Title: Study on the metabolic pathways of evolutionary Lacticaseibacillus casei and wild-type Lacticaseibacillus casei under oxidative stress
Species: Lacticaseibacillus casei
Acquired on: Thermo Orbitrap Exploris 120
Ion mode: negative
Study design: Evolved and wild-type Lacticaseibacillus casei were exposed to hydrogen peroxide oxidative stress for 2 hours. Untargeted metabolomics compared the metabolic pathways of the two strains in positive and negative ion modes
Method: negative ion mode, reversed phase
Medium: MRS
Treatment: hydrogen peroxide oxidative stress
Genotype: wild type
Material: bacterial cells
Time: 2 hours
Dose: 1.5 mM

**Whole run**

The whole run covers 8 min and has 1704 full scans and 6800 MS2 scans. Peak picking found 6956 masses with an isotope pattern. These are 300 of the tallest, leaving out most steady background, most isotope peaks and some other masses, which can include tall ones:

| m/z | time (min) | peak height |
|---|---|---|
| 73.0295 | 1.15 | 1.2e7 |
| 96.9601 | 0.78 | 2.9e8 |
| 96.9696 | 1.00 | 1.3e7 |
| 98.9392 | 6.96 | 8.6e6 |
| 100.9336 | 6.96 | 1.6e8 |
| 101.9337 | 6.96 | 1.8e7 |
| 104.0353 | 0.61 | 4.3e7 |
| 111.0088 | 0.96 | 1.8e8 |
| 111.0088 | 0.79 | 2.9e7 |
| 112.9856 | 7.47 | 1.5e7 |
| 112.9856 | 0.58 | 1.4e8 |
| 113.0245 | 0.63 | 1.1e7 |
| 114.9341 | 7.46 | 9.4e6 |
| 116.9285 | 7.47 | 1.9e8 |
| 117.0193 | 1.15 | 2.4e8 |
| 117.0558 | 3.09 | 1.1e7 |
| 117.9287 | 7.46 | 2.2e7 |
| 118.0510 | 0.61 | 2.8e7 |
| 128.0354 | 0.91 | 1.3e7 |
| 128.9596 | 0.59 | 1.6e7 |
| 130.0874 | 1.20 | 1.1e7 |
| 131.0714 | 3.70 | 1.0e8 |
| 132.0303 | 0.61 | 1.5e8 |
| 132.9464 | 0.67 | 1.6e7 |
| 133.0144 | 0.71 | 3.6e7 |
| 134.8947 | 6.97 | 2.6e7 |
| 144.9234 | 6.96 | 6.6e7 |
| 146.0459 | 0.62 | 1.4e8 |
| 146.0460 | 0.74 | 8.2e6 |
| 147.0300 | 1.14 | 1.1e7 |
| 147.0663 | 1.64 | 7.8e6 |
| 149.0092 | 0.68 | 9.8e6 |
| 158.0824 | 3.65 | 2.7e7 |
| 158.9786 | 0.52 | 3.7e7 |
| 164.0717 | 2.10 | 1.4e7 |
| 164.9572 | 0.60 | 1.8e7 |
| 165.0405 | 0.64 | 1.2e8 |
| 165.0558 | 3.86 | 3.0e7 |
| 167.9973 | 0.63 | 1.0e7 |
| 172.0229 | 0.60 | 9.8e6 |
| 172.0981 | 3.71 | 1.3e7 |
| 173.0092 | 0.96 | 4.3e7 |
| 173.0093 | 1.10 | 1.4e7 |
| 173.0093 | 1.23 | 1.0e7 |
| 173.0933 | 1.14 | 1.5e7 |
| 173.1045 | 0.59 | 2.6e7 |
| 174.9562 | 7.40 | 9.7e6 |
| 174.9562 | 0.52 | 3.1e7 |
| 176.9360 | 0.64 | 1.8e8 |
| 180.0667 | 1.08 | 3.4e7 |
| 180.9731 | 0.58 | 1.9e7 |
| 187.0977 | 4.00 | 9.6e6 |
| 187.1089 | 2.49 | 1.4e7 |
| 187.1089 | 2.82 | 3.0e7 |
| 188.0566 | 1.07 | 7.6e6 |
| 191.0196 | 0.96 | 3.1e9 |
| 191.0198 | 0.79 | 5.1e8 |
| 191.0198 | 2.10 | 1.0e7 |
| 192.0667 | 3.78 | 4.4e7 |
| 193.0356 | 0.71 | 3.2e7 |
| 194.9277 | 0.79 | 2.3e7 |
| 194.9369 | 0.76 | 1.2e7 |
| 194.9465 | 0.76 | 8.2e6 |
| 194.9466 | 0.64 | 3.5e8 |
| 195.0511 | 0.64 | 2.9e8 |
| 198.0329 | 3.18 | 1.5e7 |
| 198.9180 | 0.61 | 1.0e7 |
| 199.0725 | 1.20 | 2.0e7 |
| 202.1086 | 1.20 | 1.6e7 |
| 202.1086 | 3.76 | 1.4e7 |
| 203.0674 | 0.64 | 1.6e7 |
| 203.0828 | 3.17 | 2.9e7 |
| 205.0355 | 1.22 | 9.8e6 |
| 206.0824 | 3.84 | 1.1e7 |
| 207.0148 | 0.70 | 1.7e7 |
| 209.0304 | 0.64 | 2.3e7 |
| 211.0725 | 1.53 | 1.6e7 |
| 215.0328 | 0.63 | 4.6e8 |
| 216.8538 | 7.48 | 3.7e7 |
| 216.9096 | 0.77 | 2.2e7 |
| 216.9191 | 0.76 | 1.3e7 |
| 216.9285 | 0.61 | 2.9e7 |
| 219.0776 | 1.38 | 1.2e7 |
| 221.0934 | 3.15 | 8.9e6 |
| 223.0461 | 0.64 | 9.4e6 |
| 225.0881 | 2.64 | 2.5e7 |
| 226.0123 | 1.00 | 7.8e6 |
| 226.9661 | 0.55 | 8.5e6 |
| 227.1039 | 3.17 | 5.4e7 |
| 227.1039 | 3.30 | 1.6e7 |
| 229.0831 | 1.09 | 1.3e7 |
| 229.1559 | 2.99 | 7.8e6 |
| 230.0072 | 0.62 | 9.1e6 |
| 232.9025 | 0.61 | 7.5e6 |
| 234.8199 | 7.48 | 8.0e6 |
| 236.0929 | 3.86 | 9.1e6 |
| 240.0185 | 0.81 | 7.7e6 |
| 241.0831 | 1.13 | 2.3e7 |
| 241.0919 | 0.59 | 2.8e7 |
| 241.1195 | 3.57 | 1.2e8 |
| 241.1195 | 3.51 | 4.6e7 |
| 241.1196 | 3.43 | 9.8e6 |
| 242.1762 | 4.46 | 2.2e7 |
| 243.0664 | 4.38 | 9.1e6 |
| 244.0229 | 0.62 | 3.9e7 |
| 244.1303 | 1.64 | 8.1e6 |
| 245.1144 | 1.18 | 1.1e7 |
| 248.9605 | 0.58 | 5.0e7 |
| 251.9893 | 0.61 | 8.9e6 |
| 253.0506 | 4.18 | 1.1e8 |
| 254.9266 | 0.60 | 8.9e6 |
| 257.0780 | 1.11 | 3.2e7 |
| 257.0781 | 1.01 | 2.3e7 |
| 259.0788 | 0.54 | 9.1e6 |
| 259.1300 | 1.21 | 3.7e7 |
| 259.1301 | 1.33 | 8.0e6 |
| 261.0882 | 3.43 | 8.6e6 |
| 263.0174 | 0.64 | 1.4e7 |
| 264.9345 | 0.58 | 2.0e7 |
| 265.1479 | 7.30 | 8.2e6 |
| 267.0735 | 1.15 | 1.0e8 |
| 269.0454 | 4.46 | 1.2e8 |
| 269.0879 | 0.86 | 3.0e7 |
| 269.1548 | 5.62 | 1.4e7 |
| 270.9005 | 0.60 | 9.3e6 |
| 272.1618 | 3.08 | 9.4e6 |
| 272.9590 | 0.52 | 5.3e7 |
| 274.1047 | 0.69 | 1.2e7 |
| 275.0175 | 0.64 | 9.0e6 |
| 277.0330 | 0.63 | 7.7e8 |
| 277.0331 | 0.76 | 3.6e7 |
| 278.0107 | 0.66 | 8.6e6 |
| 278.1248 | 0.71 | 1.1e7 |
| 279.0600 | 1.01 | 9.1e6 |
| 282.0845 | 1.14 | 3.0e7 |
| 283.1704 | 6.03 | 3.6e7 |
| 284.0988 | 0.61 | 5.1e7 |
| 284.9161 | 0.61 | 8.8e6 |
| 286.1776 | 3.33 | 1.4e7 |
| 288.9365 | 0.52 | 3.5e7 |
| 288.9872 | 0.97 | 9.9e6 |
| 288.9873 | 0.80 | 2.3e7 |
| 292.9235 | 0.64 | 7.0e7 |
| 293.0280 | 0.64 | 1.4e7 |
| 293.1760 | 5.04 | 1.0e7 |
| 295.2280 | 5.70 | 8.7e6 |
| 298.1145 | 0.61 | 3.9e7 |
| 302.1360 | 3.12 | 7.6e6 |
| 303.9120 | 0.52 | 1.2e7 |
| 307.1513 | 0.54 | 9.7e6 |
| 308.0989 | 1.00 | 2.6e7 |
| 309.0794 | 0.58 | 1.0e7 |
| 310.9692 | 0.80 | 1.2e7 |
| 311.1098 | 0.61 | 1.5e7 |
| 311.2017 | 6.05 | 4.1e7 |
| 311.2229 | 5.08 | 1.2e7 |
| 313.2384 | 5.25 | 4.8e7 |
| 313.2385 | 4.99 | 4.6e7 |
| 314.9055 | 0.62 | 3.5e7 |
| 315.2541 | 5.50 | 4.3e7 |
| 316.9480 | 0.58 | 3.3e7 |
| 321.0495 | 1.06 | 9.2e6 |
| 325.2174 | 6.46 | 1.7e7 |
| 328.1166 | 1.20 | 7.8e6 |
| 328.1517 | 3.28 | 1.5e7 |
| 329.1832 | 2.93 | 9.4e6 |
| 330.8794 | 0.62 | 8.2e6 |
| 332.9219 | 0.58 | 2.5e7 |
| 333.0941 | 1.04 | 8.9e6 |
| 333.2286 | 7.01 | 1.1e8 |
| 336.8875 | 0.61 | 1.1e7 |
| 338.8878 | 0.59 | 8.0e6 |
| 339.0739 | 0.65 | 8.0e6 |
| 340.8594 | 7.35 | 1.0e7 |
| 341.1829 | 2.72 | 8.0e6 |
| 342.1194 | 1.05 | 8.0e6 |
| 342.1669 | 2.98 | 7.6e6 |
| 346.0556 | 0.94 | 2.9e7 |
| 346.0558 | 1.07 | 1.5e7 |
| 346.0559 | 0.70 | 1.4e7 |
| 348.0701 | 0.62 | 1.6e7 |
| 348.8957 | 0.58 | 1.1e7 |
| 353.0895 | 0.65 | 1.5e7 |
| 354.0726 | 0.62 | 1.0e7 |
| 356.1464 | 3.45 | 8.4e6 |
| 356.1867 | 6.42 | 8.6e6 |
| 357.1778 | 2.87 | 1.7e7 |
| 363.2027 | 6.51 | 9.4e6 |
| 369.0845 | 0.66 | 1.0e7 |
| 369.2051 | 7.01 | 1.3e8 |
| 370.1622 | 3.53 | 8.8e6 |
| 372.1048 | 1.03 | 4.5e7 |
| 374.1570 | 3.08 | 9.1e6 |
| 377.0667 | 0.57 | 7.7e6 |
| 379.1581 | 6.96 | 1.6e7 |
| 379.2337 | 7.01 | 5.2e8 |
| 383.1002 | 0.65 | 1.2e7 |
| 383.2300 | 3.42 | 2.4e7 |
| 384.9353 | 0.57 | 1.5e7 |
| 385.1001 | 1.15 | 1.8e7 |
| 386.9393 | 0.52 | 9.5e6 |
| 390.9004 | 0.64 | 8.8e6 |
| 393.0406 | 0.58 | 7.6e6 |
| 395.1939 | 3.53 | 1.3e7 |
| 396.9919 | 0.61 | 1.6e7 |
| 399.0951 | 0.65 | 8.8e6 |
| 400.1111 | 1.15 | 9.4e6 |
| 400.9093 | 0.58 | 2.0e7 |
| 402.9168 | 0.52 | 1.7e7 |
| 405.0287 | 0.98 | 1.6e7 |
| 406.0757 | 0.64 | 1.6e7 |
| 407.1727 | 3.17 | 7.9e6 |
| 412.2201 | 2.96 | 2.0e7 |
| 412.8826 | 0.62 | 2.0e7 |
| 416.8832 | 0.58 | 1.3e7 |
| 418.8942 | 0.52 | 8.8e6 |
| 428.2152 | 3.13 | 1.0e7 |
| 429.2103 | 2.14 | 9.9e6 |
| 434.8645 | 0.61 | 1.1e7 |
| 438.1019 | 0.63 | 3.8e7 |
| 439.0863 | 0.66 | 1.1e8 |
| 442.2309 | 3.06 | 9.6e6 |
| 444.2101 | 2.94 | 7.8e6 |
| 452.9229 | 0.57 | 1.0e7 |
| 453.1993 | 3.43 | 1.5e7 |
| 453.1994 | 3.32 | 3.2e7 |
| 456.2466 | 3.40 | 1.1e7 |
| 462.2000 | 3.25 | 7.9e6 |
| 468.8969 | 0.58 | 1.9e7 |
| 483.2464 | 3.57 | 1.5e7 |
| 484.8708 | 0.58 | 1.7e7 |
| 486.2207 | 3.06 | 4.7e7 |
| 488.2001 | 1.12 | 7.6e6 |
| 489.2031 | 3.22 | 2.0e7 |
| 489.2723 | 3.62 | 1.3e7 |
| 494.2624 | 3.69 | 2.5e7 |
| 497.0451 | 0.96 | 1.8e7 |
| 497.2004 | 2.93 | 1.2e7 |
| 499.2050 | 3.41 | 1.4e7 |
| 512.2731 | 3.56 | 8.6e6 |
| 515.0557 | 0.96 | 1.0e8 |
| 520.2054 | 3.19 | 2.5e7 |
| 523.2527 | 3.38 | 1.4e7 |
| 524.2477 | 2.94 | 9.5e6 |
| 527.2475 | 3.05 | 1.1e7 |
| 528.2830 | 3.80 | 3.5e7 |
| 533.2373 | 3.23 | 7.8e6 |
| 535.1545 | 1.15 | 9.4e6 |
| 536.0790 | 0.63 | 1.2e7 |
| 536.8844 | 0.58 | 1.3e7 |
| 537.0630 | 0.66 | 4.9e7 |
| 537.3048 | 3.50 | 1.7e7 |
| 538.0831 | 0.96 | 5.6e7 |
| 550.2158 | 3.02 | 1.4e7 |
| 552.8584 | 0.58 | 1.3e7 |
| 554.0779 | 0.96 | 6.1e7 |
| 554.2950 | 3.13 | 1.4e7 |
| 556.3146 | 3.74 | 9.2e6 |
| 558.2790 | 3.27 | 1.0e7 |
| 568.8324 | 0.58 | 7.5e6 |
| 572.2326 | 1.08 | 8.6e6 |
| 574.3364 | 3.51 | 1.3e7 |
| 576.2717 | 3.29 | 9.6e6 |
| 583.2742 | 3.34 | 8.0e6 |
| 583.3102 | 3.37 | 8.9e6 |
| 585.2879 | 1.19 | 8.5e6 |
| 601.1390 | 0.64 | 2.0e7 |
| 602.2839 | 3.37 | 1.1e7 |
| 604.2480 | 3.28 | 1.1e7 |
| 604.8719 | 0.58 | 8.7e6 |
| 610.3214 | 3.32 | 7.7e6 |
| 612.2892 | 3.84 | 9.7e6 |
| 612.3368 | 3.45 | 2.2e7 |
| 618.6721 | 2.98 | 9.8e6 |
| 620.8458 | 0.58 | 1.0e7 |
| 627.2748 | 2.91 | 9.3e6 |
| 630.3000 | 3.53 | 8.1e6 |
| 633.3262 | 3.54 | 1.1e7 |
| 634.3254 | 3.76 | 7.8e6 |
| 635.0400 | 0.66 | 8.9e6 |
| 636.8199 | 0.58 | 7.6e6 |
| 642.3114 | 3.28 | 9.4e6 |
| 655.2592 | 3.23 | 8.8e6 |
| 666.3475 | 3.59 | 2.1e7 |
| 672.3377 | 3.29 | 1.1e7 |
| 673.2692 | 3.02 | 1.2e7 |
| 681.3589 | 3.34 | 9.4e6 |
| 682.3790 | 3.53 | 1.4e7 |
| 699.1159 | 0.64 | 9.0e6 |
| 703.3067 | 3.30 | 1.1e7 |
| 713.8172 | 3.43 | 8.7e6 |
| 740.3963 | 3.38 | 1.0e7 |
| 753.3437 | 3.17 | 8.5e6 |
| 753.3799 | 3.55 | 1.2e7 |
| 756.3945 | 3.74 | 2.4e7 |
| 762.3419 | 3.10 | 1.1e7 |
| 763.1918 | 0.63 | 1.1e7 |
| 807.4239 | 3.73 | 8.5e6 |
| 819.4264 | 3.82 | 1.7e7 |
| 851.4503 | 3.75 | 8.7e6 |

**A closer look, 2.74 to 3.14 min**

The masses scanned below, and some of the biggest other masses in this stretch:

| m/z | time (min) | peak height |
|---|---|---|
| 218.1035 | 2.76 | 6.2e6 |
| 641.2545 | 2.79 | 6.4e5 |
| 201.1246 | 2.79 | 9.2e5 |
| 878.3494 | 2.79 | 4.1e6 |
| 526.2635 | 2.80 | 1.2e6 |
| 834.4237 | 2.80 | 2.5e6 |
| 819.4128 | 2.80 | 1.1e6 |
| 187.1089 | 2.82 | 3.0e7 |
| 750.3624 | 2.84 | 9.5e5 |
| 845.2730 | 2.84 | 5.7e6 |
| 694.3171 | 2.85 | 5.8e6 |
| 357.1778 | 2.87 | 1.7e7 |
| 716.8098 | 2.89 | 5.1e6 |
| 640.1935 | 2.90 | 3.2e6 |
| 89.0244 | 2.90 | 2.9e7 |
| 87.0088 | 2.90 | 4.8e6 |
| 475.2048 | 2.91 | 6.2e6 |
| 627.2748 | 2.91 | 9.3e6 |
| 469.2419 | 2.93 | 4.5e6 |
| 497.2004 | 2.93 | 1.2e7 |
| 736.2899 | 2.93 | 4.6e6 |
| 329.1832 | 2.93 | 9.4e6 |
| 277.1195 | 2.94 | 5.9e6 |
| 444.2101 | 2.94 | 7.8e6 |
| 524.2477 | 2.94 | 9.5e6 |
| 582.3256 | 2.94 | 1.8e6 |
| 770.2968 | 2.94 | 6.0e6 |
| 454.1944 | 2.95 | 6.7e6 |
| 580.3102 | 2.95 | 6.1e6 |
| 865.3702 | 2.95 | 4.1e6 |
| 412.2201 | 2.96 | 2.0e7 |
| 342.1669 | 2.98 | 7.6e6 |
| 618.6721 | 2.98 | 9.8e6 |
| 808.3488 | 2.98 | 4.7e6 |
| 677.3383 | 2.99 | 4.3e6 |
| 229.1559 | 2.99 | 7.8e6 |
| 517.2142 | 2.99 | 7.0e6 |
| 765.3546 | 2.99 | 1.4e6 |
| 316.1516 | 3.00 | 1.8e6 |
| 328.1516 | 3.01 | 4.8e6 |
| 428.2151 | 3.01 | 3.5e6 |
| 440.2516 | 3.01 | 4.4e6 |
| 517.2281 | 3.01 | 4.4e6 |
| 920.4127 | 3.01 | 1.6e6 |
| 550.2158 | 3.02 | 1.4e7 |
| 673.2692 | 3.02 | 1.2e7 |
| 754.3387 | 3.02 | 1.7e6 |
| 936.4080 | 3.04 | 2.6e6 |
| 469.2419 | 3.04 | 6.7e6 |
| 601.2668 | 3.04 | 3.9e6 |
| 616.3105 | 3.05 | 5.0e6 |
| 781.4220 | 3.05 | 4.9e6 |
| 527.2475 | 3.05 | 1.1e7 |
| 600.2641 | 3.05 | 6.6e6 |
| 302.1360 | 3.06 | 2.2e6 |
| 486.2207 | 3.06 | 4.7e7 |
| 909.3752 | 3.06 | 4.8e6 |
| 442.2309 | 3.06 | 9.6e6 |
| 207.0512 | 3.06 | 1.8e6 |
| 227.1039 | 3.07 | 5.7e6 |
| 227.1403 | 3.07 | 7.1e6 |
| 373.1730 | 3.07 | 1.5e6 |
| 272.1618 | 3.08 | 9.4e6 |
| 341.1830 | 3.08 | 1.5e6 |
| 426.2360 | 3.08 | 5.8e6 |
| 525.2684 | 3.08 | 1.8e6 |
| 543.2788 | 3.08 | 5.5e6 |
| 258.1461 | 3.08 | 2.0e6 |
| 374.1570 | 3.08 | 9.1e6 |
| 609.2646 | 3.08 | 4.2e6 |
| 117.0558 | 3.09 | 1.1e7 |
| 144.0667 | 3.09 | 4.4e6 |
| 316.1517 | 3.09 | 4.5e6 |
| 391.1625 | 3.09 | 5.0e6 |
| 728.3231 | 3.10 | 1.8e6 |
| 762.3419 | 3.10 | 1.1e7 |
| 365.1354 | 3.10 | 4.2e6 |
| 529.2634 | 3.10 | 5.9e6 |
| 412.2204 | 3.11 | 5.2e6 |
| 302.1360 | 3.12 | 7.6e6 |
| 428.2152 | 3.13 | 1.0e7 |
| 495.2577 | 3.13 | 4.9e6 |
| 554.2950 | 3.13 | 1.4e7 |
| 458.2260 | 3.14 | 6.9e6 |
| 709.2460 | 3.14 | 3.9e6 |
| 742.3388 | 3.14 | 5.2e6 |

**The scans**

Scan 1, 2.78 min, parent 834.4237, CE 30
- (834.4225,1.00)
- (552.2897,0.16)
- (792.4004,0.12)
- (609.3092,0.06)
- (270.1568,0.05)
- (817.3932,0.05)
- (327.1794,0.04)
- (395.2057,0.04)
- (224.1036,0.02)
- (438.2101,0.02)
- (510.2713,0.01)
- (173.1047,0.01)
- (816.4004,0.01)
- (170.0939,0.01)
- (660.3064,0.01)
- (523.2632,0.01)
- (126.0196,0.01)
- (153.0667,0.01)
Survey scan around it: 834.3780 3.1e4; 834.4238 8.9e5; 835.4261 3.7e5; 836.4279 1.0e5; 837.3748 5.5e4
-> Ion C35H56N13O11-, likely [M-H]- of C35H57N13O11; structure open. Likely class: Polypeptides.
Assigned peaks:
- 126.0196 C5H4NO3-
- 153.0667 C7H9N2O2-
- 170.0939 C7H12N3O2-
- 173.1047 C6H13N4O2-
- 224.1036 C10H14N3O3-
- 660.3064 C24H42N11O11-
- 792.4004 C34H54N11O11- loss of CH2N2
- 834.4225 precursor

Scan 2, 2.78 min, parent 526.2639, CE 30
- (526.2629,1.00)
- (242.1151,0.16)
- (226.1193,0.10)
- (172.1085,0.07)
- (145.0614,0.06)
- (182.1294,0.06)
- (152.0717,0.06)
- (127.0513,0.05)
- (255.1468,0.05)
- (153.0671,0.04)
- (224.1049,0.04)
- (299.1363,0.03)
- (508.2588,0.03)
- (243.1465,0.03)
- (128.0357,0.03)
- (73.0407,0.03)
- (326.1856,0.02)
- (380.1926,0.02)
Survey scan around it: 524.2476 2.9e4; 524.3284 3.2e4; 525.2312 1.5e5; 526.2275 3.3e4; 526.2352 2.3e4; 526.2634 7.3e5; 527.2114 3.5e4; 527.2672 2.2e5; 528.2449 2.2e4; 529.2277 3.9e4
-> Ion formula C22H36N7O8-; adduct and structure open. Likely class: Polypeptides.
Assigned peaks:
- 73.0407 C2H5N2O-
- 127.0513 C5H7N2O2-
- 128.0357 C5H6NO3-
- 145.0614 C5H9N2O3-
- 152.0717 C8H10NO2-
- 153.0671 C7H9N2O2-
- 172.1085 C7H14N3O2-
- 182.1294 C9H16N3O-
- 224.1049 C10H14N3O3-
- 226.1193 C10H16N3O3-
- 243.1465 C10H19N4O3-
- 255.1468 C11H19N4O3-
- 299.1363 C12H19N4O5-
- 526.2629 precursor

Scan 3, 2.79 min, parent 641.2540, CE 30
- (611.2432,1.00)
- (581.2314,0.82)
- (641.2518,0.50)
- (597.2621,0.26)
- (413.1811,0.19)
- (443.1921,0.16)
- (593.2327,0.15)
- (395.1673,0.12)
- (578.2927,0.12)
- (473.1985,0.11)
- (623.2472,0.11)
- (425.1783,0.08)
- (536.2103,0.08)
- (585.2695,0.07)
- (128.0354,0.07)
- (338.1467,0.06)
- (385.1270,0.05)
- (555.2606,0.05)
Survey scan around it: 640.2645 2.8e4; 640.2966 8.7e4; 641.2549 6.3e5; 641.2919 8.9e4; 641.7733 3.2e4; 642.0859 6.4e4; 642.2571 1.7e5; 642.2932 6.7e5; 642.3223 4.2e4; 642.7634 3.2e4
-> Ion formula probably C25H37N8O12-.
Assigned peaks:
- 128.0354 C5H6NO3-
- 385.1270 C17H17N6O5-
- 395.1673 C15H27N2O10-
- 536.2103 C22H30N7O9-
- 581.2314 C23H33N8O10- loss of C2H4O2
- 593.2327 C24H33N8O10- loss of CH4O2
- 611.2432 C24H35N8O11- loss of CH2O
- 641.2518 precursor

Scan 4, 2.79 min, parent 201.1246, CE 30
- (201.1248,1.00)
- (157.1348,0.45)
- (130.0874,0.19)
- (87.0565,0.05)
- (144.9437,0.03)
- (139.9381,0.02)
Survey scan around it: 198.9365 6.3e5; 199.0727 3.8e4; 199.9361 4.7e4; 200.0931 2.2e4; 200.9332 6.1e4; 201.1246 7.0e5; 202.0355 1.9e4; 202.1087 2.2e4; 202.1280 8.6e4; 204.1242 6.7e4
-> [M-H]- of C9H18N2O3; a weak lead is Ala-Leu, CC(C)CC(NC(=O)C(C)N)C(=O)O or something close to it. Likely class: Carboxylic acids and derivatives.
Assigned peaks:
- 87.0565 C3H7N2O-
- 130.0874 C6H12NO2- loss of C3H5NO
- 157.1348 C8H17N2O- loss of CO2
- 201.1248 precursor

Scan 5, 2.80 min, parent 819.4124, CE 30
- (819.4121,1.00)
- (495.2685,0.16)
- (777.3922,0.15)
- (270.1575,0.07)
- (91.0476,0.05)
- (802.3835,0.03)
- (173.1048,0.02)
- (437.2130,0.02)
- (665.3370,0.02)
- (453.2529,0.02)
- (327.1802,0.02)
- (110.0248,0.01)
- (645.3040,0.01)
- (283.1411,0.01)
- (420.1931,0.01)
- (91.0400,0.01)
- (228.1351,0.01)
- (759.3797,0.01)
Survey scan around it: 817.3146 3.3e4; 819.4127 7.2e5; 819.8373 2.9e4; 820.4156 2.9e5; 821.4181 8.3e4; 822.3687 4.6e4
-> Ion C35H55N12O11-, likely [M-H]- of C35H56N12O11; structure open. Likely class: Polypeptides.
Assigned peaks:
- 91.0400 C3H7O3-
- 110.0248 C5H4NO2-
- 173.1048 C6H13N4O2-
- 228.1351 C10H18N3O3-
- 270.1575 C11H20N5O3-
- 283.1411 C12H19N4O4-
- 327.1802 C14H19N10-
- 420.1931 C24H26N3O4-
- 453.2529 C14H33N10O7-
- 665.3370 C28H45N10O9-
- 759.3797 C34H51N10O10- loss of CH4N2O
- 777.3922 C34H53N10O11- loss of CH2N2
- 802.3835 C35H52N11O11- loss of NH3
- 819.4121 precursor

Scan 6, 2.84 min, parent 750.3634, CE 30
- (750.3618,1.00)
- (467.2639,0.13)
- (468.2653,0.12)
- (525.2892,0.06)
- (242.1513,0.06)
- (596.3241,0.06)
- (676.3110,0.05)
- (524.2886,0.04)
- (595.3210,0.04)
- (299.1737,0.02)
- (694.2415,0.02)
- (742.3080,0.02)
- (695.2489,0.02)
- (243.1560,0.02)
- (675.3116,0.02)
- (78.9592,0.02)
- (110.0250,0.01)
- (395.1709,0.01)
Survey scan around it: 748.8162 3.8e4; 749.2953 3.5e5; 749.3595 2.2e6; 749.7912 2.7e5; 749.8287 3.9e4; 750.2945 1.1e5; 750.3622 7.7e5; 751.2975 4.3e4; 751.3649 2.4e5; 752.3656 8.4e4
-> Low-mass fragments fit 110.0250 C5H4NO2-. No formula scored well. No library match.

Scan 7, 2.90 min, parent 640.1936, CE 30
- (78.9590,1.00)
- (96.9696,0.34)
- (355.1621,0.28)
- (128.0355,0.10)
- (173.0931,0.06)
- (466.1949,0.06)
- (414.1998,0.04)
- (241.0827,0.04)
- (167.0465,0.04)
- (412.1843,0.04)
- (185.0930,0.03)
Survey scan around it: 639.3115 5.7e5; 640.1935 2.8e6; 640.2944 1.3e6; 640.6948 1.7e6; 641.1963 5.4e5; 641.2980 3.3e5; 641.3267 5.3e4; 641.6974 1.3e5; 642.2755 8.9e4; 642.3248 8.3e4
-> Low-mass fragments fit 173.0931 C7H13N2O3-, 128.0355 C5H6NO3-. No formula scored well. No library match. The spectrum may be mixed.

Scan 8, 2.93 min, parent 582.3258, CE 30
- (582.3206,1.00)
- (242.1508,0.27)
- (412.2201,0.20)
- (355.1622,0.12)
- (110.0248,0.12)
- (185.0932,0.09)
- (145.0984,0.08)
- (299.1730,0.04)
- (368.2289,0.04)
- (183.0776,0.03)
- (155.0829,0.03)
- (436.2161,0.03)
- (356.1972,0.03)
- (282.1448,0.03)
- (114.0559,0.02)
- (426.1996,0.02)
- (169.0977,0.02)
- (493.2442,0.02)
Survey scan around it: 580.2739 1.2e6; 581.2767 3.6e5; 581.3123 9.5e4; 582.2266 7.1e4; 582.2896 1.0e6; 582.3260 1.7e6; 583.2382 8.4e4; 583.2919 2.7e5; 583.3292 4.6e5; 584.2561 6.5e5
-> Low-mass fragments fit 155.0829 C7H11N2O2-, 145.0984 C6H13N2O2-, 114.0559 C5H8NO2-, 110.0248 C5H4NO2-. No formula scored well. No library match.

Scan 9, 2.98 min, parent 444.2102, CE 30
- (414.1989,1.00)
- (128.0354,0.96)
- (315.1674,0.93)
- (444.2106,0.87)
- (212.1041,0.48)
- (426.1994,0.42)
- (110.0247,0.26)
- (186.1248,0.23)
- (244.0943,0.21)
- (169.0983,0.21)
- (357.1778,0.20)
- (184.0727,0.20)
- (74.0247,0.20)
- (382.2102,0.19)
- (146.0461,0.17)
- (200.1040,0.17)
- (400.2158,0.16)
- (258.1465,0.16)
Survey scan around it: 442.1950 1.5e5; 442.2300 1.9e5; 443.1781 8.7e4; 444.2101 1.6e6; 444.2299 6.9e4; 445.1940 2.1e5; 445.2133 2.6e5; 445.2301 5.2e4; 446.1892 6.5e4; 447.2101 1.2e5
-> Ion formula C18H30N5O8-; adduct and structure open.
Assigned peaks:
- 74.0247 C2H4NO2-
- 110.0247 C5H4NO2-
- 128.0354 C5H6NO3-
- 146.0461 C5H8NO4-
- 169.0983 C8H13N2O2-
- 184.0727 C7H10N3O3-
- 186.1248 C8H16N3O2-
- 200.1040 C8H14N3O3-
- 212.1041 C9H14N3O3-
- 244.0943 C9H14N3O5-
- 258.1465 C11H20N3O4-
- 315.1674 C13H23N4O5-
- 357.1778 C15H25N4O6- loss of C3H5NO2
- 382.2102 C17H28N5O5- loss of CH2O3
- 414.1989 C17H28N5O7- loss of CH2O
- 426.1994 C18H28N5O7- loss of H2O
- 444.2106 precursor

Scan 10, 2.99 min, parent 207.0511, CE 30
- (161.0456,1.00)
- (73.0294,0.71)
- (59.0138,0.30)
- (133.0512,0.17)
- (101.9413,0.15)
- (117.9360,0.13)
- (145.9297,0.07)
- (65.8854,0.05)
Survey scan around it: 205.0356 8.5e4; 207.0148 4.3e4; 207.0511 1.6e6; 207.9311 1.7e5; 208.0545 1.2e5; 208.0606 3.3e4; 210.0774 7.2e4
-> Ion formula C7H11O7-; adduct and structure open.
Assigned peaks:
- 59.0138 C2H3O2-
- 73.0294 C3H5O2-
- 133.0512 C5H9O4- loss of C2H2O3
- 161.0456 C6H9O5- loss of CH2O2

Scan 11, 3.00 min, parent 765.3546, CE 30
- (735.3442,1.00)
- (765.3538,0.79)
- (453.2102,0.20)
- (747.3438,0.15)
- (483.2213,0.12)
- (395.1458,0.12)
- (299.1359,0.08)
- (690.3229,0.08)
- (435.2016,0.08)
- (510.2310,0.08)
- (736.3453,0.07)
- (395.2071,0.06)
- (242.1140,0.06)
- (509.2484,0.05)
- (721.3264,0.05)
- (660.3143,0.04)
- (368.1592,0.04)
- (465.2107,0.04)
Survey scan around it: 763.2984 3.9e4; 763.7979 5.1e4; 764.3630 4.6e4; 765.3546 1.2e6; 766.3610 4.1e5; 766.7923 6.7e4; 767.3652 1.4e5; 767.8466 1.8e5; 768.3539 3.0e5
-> Losses from the precursor: H2O to 747.3438, CH2O to 735.3442. No formula scored well. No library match.

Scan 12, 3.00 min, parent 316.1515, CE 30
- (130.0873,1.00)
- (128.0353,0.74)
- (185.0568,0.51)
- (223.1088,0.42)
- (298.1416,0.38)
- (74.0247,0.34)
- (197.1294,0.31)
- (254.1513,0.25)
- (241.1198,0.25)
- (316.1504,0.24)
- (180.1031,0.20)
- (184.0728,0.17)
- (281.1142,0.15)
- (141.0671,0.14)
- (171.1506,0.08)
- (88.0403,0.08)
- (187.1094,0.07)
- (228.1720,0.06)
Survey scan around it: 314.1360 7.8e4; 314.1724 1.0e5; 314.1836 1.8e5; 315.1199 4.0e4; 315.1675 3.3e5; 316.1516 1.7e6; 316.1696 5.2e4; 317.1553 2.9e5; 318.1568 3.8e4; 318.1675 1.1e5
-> Ion C13H22N3O6-, likely [M-H]- of C13H23N3O6; structure open.
Assigned peaks:
- 74.0247 C2H4NO2-
- 88.0403 C3H6NO2-
- 128.0353 C5H6NO3-
- 130.0873 C6H12NO2-
- 141.0671 C6H9N2O2-
- 171.1506 C9H19N2O-
- 180.1031 C10H14NO2-
- 184.0728 C7H10N3O3-
- 185.0568 C7H9N2O4-
- 187.1094 C8H15N2O3-
- 197.1294 C10H17N2O2-
- 223.1088 C11H15N2O3- loss of C2H7NO3
- 228.1720 C11H22N3O2- loss of C2O4
- 241.1198 C11H17N2O4- loss of C2H5NO2
- 254.1513 C12H20N3O3- loss of CH2O3
- 281.1142 C13H17N2O5- loss of H2O + NH3
- 298.1416 C13H20N3O5- loss of H2O
- 316.1504 precursor
Ranked candidates for C13H23N3O6 [M-H]-:
- Gly-Glu-Leu, CC(C)CC(NC(=O)C(CCC(=O)O)NC(=O)CN)C(=O)O (0.07)
- Gly-Glu-Ile, CCC(C)C(NC(=O)C(CCC(=O)O)NC(=O)CN)C(=O)O (0.07)
- none of these (0.86)

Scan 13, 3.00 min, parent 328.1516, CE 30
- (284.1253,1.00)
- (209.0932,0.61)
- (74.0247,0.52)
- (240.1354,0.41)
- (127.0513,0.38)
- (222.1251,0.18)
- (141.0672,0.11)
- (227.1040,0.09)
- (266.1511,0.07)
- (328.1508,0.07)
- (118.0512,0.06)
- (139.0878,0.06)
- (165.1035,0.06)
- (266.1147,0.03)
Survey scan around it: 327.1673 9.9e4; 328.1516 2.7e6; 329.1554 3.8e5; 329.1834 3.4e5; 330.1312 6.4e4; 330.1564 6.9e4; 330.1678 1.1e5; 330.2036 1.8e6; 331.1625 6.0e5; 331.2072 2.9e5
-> Ion C14H22N3O6-, likely [M-H]- of C14H23N3O6; structure open. Likely class: Polypeptides.
Assigned peaks:
- 74.0247 C2H4NO2-
- 118.0512 C4H8NO3-
- 127.0513 C5H7N2O2-
- 139.0878 C7H11N2O-
- 141.0672 C6H9N2O2-
- 165.1035 C9H13N2O-
- 209.0932 C10H13N2O3-
- 222.1251 C11H16N3O2-
- 227.1040 C10H15N2O4-
- 240.1354 C11H18N3O3- loss of C3H4O3
- 266.1511 C13H20N3O3- loss of CH2O3
- 284.1253 C12H18N3O5- loss of C2H4O
- 328.1508 precursor
Ranked candidates for C14H23N3O6 [M-H]-:
- CC(C)C(NC(=O)C1CCC(=O)N1)C(=O)NC(C(=O)O)C(C)O (in silico) (0.16)
- none of these (0.84)

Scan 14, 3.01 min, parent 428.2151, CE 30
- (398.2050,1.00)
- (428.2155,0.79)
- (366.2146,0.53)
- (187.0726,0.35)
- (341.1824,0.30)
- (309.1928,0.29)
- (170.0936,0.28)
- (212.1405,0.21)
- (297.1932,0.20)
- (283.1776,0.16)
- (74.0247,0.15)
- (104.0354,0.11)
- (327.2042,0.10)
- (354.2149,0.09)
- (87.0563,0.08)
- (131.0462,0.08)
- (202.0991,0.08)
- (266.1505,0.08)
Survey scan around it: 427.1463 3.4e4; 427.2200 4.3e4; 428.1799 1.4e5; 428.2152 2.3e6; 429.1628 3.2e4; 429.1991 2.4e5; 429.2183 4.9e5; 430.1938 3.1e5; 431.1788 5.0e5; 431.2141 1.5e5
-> Ion C18H30N5O7-, likely [M-H]- of C18H31N5O7; structure open. Likely class: Polypeptides.
Assigned peaks:
- 74.0247 C2H4NO2-
- 87.0563 C3H7N2O-
- 104.0354 C3H6NO3-
- 131.0462 C4H7N2O3-
- 170.0936 C7H12N3O2-
- 187.0726 C7H11N2O4-
- 202.0991 C11H12N3O-
- 212.1405 C10H18N3O2-
- 266.1505 C13H20N3O3-
- 283.1776 C13H23N4O3-
- 297.1932 C14H25N4O3-
- 327.2042 C15H27N4O4-
- 341.1824 C15H25N4O5- loss of C3H5NO2
- 354.2149 C16H28N5O4- loss of C2H2O3
- 366.2146 C17H28N5O4- loss of CH2O3
- 398.2050 C17H28N5O6- loss of CH2O
- 428.2155 precursor

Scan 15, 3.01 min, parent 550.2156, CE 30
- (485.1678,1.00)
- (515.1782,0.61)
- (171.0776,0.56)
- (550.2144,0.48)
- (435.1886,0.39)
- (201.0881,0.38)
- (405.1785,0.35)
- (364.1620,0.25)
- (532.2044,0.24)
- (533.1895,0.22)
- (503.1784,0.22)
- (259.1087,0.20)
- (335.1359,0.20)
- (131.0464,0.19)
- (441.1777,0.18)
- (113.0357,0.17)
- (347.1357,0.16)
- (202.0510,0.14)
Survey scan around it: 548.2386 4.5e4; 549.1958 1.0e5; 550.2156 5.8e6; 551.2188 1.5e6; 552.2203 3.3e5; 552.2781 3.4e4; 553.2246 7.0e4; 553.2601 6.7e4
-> [M-H]- of C24H33N5O10; a weak lead is CC(NC(=O)C(N)CC(=O)O)C(=O)NC(Cc1ccc(O)cc1)C(=O)N1CCCC1C(=O)NC(CO)C(=O)O or something close to it. Likely class: Polypeptides.
Assigned peaks:
- 113.0357 C4H5N2O2-
- 131.0464 C4H7N2O3-
- 171.0776 C7H11N2O3-
- 201.0881 C8H13N2O4-
- 202.0510 C11H8NO3-
- 259.1087 C14H15N2O3-
- 335.1359 C15H19N4O5-
- 347.1357 C16H19N4O5-
- 405.1785 C19H25N4O6-
- 435.1886 C20H27N4O7-
- 485.1678 C23H25N4O8-
- 503.1784 C23H27N4O9- loss of CH5NO
- 515.1782 C24H27N4O9- loss of H2O + NH3
- 532.2044 C24H30N5O9- loss of H2O
- 533.1895 C24H29N4O10- loss of NH3
- 550.2144 precursor
Ranked candidates for C24H33N5O10 [M-H]-:
- CC(NC(=O)C(N)CC(=O)O)C(=O)NC(Cc1ccc(O)cc1)C(=O)N1CCCC1C(=O)NC(CO)C(=O)O (0.36)
- none of these (0.64)

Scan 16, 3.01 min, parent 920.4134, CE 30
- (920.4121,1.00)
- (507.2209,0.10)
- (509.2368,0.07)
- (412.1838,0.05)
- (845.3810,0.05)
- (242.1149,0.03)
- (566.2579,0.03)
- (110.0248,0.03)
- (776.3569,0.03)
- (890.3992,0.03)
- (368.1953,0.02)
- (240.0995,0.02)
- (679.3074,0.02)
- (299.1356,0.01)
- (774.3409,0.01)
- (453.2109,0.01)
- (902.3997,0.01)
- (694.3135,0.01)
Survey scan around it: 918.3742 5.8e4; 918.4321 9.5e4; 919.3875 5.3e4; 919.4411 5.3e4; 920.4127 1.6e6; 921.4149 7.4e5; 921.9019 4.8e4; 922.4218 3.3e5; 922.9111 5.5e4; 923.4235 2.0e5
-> Losses from the precursor: C2H5NO2 to 845.3810. Low-mass fragments fit 110.0248 C5H4NO2-. No formula scored well. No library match.

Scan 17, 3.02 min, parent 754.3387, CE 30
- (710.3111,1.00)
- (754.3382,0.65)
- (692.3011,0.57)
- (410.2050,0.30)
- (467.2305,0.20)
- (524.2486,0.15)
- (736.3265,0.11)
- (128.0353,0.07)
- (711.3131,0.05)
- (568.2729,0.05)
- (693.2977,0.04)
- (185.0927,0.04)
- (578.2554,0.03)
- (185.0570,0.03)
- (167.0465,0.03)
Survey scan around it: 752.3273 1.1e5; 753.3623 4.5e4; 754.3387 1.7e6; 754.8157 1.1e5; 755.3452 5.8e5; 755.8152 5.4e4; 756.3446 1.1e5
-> Ion formula probably C31H48N9O13-.
Assigned peaks:
- 128.0353 C5H6NO3-
- 185.0927 C8H13N2O3-
- 467.2305 C25H31N4O5-
- 524.2486 C22H34N7O8-
- 692.3011 C29H42N9O11- loss of C2H6O2
- 710.3111 C29H44N9O12- loss of C2H4O
- 736.3265 C31H46N9O12- loss of H2O
- 754.3382 precursor

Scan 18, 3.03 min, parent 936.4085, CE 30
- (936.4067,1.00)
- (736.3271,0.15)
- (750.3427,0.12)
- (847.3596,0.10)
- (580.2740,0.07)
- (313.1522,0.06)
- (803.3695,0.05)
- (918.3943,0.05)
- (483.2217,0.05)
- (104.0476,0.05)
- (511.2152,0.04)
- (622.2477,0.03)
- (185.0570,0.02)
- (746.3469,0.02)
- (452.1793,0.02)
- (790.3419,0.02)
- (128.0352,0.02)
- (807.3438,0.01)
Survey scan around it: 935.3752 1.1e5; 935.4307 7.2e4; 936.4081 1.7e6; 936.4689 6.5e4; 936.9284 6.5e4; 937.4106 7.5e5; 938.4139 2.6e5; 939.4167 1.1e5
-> Low-mass fragments fit 128.0352 C5H6NO3-. No formula scored well. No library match.

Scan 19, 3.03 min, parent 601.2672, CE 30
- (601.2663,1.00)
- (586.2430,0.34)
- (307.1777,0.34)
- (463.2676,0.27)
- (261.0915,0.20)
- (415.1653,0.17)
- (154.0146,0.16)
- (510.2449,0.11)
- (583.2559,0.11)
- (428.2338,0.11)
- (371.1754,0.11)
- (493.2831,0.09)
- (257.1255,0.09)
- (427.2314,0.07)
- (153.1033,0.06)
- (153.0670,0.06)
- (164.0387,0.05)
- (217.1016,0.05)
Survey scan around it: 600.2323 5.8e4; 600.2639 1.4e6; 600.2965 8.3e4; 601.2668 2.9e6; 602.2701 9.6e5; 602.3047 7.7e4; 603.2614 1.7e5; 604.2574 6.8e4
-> Losses from the precursor: H2O to 583.2559. Low-mass fragments fit 154.0146 C6H4NO4-, 153.1033 C8H13N2O-, 153.0670 C7H9N2O2-. Ranked ion formulas (unconfirmed): C25H41N6O9S-, score 0.27. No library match.

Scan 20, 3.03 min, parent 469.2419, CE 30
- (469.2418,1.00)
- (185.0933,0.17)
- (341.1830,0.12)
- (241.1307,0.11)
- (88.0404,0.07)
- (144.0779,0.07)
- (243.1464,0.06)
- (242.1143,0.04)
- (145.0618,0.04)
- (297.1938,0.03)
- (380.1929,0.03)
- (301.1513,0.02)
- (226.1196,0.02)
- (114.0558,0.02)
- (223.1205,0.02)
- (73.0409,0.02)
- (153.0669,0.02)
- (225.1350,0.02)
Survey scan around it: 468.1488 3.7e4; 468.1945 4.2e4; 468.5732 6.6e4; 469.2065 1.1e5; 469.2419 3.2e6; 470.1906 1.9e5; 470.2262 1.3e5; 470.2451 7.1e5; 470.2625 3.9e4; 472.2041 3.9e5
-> Ion C20H33N6O7-, likely [M-H]- of C20H34N6O7; structure open.
Assigned peaks:
- 73.0409 C2H5N2O-
- 88.0404 C3H6NO2-
- 114.0558 C5H8NO2-
- 144.0779 C5H10N3O2-
- 145.0618 C5H9N2O3-
- 153.0669 C7H9N2O2-
- 185.0933 C8H13N2O3-
- 223.1205 C10H15N4O2-
- 226.1196 C10H16N3O3-
- 241.1307 C10H17N4O3-
- 242.1143 C10H16N3O4-
- 243.1464 C10H19N4O3-
- 297.1938 C14H25N4O3-
- 301.1513 C12H21N4O5-
- 341.1830 C15H25N4O5-
- 469.2418 precursor

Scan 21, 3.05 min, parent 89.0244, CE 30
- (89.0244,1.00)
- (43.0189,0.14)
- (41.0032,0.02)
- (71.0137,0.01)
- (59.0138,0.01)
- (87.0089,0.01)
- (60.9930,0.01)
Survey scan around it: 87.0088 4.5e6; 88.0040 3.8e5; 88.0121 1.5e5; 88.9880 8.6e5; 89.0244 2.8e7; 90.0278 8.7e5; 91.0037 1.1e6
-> Ion formula C3H5O3-; adduct and structure open. Possibly formed in the source.
Assigned peaks:
- 41.0032 C2HO- loss of CH4O2
- 43.0189 C2H3O- loss of CH2O2
- 59.0138 C2H3O2- loss of CH2O
- 60.9930 CHO3- loss of C2H4
- 71.0137 C3H3O2- loss of H2O
- 89.0244 precursor

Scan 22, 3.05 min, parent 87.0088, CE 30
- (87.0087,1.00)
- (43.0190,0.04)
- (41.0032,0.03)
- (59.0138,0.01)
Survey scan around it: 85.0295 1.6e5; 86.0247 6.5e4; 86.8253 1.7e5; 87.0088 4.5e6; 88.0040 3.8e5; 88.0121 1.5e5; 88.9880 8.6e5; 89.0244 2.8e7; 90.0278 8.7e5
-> Ion formula C3H3O3-; adduct and structure open.
Assigned peaks:
- 41.0032 C2HO- loss of CH2O2
- 43.0190 C2H3O- loss of CO2
- 59.0138 C2H3O2- loss of CO
- 87.0087 precursor

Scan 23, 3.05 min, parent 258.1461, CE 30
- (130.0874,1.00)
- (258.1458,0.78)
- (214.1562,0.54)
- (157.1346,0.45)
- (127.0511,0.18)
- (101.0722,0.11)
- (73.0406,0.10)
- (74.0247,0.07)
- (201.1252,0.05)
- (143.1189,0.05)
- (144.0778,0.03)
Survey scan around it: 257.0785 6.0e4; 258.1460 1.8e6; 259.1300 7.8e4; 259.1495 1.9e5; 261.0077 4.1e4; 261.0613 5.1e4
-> Ion formula C11H20N3O4-; adduct and structure open. Likely class: Carboxylic acids and derivatives. Possibly formed in the source.
Assigned peaks:
- 73.0406 C2H5N2O-
- 74.0247 C2H4NO2-
- 101.0722 C4H9N2O-
- 127.0511 C5H7N2O2-
- 130.0874 C6H12NO2-
- 143.1189 C7H15N2O-
- 157.1346 C8H17N2O-
- 201.1252 C9H17N2O3- loss of C2H3NO
- 214.1562 C10H20N3O2- loss of CO2
- 258.1458 precursor

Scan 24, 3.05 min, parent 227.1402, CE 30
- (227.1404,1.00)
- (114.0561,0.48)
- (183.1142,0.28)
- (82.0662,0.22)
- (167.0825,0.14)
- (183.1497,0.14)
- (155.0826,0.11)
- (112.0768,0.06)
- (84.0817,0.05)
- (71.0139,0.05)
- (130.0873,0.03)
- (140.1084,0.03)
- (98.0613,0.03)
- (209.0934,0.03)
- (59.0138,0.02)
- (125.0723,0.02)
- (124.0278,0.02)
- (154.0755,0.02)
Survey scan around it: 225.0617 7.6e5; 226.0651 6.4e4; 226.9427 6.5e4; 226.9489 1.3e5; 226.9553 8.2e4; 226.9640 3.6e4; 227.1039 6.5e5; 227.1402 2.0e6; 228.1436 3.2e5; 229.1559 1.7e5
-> Ion formula C11H19N2O3-; adduct and structure open. Likely class: Carboxylic acids and derivatives. Possibly formed in the source.
Assigned peaks:
- 59.0138 C2H3O2-
- 71.0139 C3H3O2-
- 82.0662 C5H8N-
- 84.0817 C5H10N-
- 98.0613 C5H8NO-
- 112.0768 C6H10NO-
- 114.0561 C5H8NO2-
- 125.0723 C6H9N2O-
- 130.0873 C6H12NO2- loss of C5H7NO
- 140.1084 C8H14NO- loss of C3H5NO2
- 155.0826 C7H11N2O2- loss of C4H8O
- 167.0825 C8H11N2O2- loss of C3H8O
- 183.1142 C9H15N2O2- loss of C2H4O
- 183.1497 C10H19N2O- loss of CO2
- 227.1404 precursor

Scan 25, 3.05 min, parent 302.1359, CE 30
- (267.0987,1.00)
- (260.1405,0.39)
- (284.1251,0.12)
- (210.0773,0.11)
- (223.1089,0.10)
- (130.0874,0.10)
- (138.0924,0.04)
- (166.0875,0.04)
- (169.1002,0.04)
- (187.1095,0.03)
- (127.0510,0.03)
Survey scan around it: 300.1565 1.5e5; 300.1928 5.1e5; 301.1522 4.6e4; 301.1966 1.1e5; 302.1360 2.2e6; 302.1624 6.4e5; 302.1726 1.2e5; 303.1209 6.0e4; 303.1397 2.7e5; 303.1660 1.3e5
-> Ion formula C12H20N3O6-; adduct and structure open. Possibly formed in the source.
Assigned peaks:
- 130.0874 C6H12NO2-
- 138.0924 C8H12NO-
- 210.0773 C10H12NO4- loss of C2H8N2O2
- 223.1089 C11H15N2O3- loss of CH5NO3
- 267.0987 C12H15N2O5- loss of H2O + NH3
- 284.1251 C12H18N3O5- loss of H2O

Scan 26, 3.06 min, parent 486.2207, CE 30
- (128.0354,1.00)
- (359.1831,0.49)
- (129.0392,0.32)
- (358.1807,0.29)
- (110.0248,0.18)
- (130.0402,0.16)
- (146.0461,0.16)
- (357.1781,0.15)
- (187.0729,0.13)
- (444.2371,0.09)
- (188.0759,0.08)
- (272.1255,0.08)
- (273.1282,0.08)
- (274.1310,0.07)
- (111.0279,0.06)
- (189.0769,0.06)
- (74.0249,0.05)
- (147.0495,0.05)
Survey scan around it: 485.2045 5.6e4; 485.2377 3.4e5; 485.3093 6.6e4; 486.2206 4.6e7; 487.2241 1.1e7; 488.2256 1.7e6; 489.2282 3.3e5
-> Ion formula C20H32N5O9-; adduct and structure open. Possibly formed in the source.
Assigned peaks:
- 74.0249 C2H4NO2-
- 110.0248 C5H4NO2-
- 128.0354 C5H6NO3-
- 146.0461 C5H8NO4-
- 187.0729 C7H11N2O4-
- 189.0769 C8H13O5-
- 272.1255 C11H18N3O5-
- 274.1310 C13H16N5O2-
- 357.1781 C15H25N4O6-
- 359.1831 C16H27N2O7-

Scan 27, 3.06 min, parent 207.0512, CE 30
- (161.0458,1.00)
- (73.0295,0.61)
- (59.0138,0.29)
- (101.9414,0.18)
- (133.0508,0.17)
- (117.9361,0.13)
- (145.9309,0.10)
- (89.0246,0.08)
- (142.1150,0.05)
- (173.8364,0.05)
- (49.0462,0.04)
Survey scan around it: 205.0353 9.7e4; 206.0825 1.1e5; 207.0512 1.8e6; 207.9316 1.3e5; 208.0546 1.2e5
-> Ion formula C7H11O7-; adduct and structure open.
Assigned peaks:
- 59.0138 C2H3O2-
- 73.0295 C3H5O2-
- 89.0246 C3H5O3-
- 133.0508 C5H9O4- loss of C2H2O3
- 161.0458 C6H9O5- loss of CH2O2

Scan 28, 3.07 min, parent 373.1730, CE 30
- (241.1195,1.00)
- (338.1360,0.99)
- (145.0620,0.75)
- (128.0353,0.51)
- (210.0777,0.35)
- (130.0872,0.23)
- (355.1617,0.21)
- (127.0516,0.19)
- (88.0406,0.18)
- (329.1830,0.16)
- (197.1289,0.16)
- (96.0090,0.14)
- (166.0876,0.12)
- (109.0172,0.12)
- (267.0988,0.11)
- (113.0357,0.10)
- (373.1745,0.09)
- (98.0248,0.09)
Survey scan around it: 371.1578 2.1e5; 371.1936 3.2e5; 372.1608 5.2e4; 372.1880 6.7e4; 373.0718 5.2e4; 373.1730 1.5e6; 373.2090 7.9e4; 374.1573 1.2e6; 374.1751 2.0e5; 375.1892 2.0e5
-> Ion C15H25N4O7-, likely [M-H]- of C15H26N4O7; structure open.
Assigned peaks:
- 88.0406 C3H6NO2-
- 96.0090 C4H2NO2-
- 98.0248 C4H4NO2-
- 109.0172 C5H3NO2-•
- 113.0357 C4H5N2O2-
- 127.0516 C5H7N2O2-
- 128.0353 C5H6NO3-
- 130.0872 C6H12NO2-
- 145.0620 C5H9N2O3-
- 166.0876 C9H12NO2-
- 197.1289 C10H17N2O2-
- 210.0777 C10H12NO4-
- 241.1195 C11H17N2O4-
- 267.0988 C12H15N2O5-
- 329.1830 C14H25N4O5- loss of CO2
- 338.1360 C15H20N3O6- loss of H2O + NH3
- 355.1617 C15H23N4O6- loss of H2O
- 373.1745 precursor

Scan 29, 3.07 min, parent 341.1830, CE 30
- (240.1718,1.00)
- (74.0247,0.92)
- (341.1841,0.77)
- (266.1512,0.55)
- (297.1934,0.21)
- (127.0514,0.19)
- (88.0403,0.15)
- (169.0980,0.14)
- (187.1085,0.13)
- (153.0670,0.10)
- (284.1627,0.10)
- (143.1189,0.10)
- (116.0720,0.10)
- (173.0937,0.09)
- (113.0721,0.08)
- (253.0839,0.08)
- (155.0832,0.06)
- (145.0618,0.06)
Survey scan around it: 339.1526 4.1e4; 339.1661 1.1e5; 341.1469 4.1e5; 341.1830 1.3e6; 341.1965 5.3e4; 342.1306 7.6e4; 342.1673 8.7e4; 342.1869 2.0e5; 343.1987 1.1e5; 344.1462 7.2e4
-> Ion formula C15H25N4O5-; adduct and structure open. Likely class: Polypeptides.
Assigned peaks:
- 74.0247 C2H4NO2-
- 88.0403 C3H6NO2-
- 113.0721 C5H9N2O-
- 116.0720 C5H10NO2-
- 127.0514 C5H7N2O2-
- 143.1189 C7H15N2O-
- 145.0618 C5H9N2O3-
- 153.0670 C7H9N2O2-
- 155.0832 C7H11N2O2-
- 169.0980 C8H13N2O2-
- 173.0937 C7H13N2O3-
- 187.1085 C8H15N2O3-
- 240.1718 C12H22N3O2-
- 253.0839 C11H13N2O5- loss of C4H12N2
- 266.1512 C13H20N3O3- loss of C2H5NO2
- 297.1934 C14H25N4O3- loss of CO2
- 341.1841 precursor

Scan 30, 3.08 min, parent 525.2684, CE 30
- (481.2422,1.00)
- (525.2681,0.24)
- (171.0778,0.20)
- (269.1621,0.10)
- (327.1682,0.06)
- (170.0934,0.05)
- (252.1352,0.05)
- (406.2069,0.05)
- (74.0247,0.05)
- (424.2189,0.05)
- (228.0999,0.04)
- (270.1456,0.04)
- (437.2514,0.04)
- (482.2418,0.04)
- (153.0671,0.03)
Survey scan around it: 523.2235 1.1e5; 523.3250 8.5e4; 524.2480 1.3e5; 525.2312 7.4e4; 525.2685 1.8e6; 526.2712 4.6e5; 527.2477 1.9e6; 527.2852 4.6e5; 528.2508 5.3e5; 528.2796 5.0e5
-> Ion C23H37N6O8-, likely [M-H]- of C23H38N6O8; structure open. Likely class: Polypeptides.
Assigned peaks:
- 74.0247 C2H4NO2-
- 170.0934 C7H12N3O2-
- 171.0778 C7H11N2O3-
- 228.0999 C9H14N3O4-
- 252.1352 C12H18N3O3-
- 269.1621 C12H21N4O3-
- 270.1456 C12H20N3O4-
- 327.1682 C14H23N4O5-
- 481.2422 C21H33N6O7- loss of C2H4O
- 525.2681 precursor

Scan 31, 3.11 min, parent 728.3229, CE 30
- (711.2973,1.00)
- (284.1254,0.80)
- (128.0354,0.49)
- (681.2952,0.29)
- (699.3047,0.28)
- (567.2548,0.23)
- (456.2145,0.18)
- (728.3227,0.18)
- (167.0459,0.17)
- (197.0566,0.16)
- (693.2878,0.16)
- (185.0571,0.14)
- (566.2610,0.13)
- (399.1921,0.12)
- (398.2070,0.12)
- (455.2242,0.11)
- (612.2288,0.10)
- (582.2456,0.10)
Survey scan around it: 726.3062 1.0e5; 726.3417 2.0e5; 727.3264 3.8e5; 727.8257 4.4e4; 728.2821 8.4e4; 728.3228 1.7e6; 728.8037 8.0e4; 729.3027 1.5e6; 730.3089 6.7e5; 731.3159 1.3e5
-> Ion C29H46N9O13-, likely [M-H]- of C29H47N9O13; structure open. A better scan would help confirm this.
Assigned peaks:
- 128.0354 C5H6NO3-
- 167.0459 C7H7N2O3-
- 185.0571 C7H9N2O4-
- 197.0566 C8H9N2O4-
- 284.1254 C12H18N3O5-
- 399.1921 C22H27N2O5-
- 455.2242 C18H35N2O11-
- 456.2145 C24H30N3O6-
- 711.2973 C29H43N8O13- loss of NH3
- 728.3227 precursor

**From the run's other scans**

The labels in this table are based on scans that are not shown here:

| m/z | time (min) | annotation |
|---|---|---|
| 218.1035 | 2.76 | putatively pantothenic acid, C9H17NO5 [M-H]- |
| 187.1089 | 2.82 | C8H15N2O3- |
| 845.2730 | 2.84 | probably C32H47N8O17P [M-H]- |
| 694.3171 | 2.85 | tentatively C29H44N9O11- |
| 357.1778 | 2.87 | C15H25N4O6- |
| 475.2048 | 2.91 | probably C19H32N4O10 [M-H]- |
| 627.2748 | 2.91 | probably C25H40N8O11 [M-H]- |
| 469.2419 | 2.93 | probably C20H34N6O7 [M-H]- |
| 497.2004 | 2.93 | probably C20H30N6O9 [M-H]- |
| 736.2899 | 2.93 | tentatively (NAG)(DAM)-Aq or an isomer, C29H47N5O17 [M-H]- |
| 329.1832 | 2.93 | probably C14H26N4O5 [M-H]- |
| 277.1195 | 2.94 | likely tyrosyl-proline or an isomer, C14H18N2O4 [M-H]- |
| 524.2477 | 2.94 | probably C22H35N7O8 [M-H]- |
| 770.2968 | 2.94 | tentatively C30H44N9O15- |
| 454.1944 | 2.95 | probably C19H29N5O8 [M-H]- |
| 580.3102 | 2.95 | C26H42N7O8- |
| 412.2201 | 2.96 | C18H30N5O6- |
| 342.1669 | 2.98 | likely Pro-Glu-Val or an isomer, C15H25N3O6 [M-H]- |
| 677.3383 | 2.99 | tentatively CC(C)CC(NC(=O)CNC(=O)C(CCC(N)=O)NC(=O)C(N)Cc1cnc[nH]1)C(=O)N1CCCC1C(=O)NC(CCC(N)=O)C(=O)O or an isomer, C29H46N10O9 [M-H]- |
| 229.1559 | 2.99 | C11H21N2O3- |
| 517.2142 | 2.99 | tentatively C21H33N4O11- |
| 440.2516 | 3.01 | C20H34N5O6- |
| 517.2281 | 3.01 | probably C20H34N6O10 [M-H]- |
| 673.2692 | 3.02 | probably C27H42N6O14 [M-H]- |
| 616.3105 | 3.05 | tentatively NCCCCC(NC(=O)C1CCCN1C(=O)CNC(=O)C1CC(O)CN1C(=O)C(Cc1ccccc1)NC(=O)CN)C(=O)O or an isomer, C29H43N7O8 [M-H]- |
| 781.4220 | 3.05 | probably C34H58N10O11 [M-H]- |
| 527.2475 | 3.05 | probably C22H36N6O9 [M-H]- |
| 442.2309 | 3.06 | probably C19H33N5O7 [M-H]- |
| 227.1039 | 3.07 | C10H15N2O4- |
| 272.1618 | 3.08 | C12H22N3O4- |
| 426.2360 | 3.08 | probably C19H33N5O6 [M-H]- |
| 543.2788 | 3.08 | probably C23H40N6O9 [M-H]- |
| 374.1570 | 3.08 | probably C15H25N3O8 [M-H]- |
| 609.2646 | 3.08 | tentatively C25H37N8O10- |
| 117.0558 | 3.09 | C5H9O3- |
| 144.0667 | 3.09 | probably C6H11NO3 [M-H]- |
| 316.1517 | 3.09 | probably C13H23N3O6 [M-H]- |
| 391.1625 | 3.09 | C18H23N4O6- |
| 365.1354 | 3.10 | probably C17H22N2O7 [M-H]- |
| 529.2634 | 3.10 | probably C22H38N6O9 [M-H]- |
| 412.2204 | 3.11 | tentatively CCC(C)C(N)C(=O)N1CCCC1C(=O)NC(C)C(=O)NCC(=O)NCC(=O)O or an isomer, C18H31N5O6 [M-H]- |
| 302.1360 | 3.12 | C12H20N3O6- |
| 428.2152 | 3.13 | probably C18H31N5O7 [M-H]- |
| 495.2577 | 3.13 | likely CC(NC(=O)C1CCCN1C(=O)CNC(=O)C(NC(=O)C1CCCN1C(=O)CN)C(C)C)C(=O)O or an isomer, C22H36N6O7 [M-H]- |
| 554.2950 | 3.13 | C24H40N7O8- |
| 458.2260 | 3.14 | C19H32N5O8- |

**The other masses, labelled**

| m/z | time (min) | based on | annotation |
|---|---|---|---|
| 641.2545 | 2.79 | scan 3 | tentatively C25H37N8O12- |
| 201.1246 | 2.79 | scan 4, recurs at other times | tentatively Ala-Leu or an isomer, C9H18N2O3 [M-H]- (perhaps background, or a peak's tail) |
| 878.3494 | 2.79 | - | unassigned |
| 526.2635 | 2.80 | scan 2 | C22H36N7O8- |
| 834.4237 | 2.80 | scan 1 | probably C35H57N13O11 [M-H]- |
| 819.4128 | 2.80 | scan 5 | probably C35H56N12O11 [M-H]- |
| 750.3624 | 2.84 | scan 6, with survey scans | probably an isotope peak of 749.3594 |
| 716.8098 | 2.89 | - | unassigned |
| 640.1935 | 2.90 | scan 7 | unassigned |
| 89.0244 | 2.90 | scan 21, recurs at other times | C3H5O3- (perhaps background, or a peak's tail) |
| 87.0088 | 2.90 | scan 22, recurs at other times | C3H3O3- (perhaps background, or a peak's tail) |
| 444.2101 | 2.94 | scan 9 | C18H30N5O8- |
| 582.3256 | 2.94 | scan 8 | unassigned |
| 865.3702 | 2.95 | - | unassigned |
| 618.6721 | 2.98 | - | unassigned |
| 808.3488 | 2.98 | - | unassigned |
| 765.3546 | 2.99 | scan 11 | unassigned |
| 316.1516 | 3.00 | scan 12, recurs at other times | probably C13H23N3O6 [M-H]- (perhaps background, or a peak's tail) |
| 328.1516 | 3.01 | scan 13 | probably C14H23N3O6 [M-H]- |
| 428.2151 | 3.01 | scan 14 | probably C18H31N5O7 [M-H]- |
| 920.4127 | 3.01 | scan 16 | unassigned |
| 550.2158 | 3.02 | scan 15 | tentatively CC(NC(=O)C(N)CC(=O)O)C(=O)NC(Cc1ccc(O)cc1)C(=O)N1CCCC1C(=O)NC(CO)C(=O)O or an isomer, C24H33N5O10 [M-H]- |
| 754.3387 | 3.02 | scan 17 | tentatively C31H48N9O13- |
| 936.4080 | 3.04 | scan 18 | unassigned |
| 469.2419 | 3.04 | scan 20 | probably C20H34N6O7 [M-H]- |
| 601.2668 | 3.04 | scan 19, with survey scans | probably an isotope peak of 600.2641 |
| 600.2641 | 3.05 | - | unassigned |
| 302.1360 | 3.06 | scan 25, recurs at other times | C12H20N3O6- (perhaps background, or a peak's tail) |
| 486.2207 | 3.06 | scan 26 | C20H32N5O9- |
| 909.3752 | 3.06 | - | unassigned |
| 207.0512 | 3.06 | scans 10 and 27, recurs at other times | C7H11O7- (perhaps background, or a peak's tail) |
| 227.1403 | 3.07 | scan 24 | C11H19N2O3- |
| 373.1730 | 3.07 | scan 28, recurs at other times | probably C15H26N4O7 [M-H]- (perhaps background, or a peak's tail) |
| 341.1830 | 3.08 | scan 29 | C15H25N4O5- |
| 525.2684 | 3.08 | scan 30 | probably C23H38N6O8 [M-H]- |
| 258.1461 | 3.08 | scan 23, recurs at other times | C11H20N3O4- (perhaps background, or a peak's tail) |
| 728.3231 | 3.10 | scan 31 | probably C29H47N9O13 [M-H]- |
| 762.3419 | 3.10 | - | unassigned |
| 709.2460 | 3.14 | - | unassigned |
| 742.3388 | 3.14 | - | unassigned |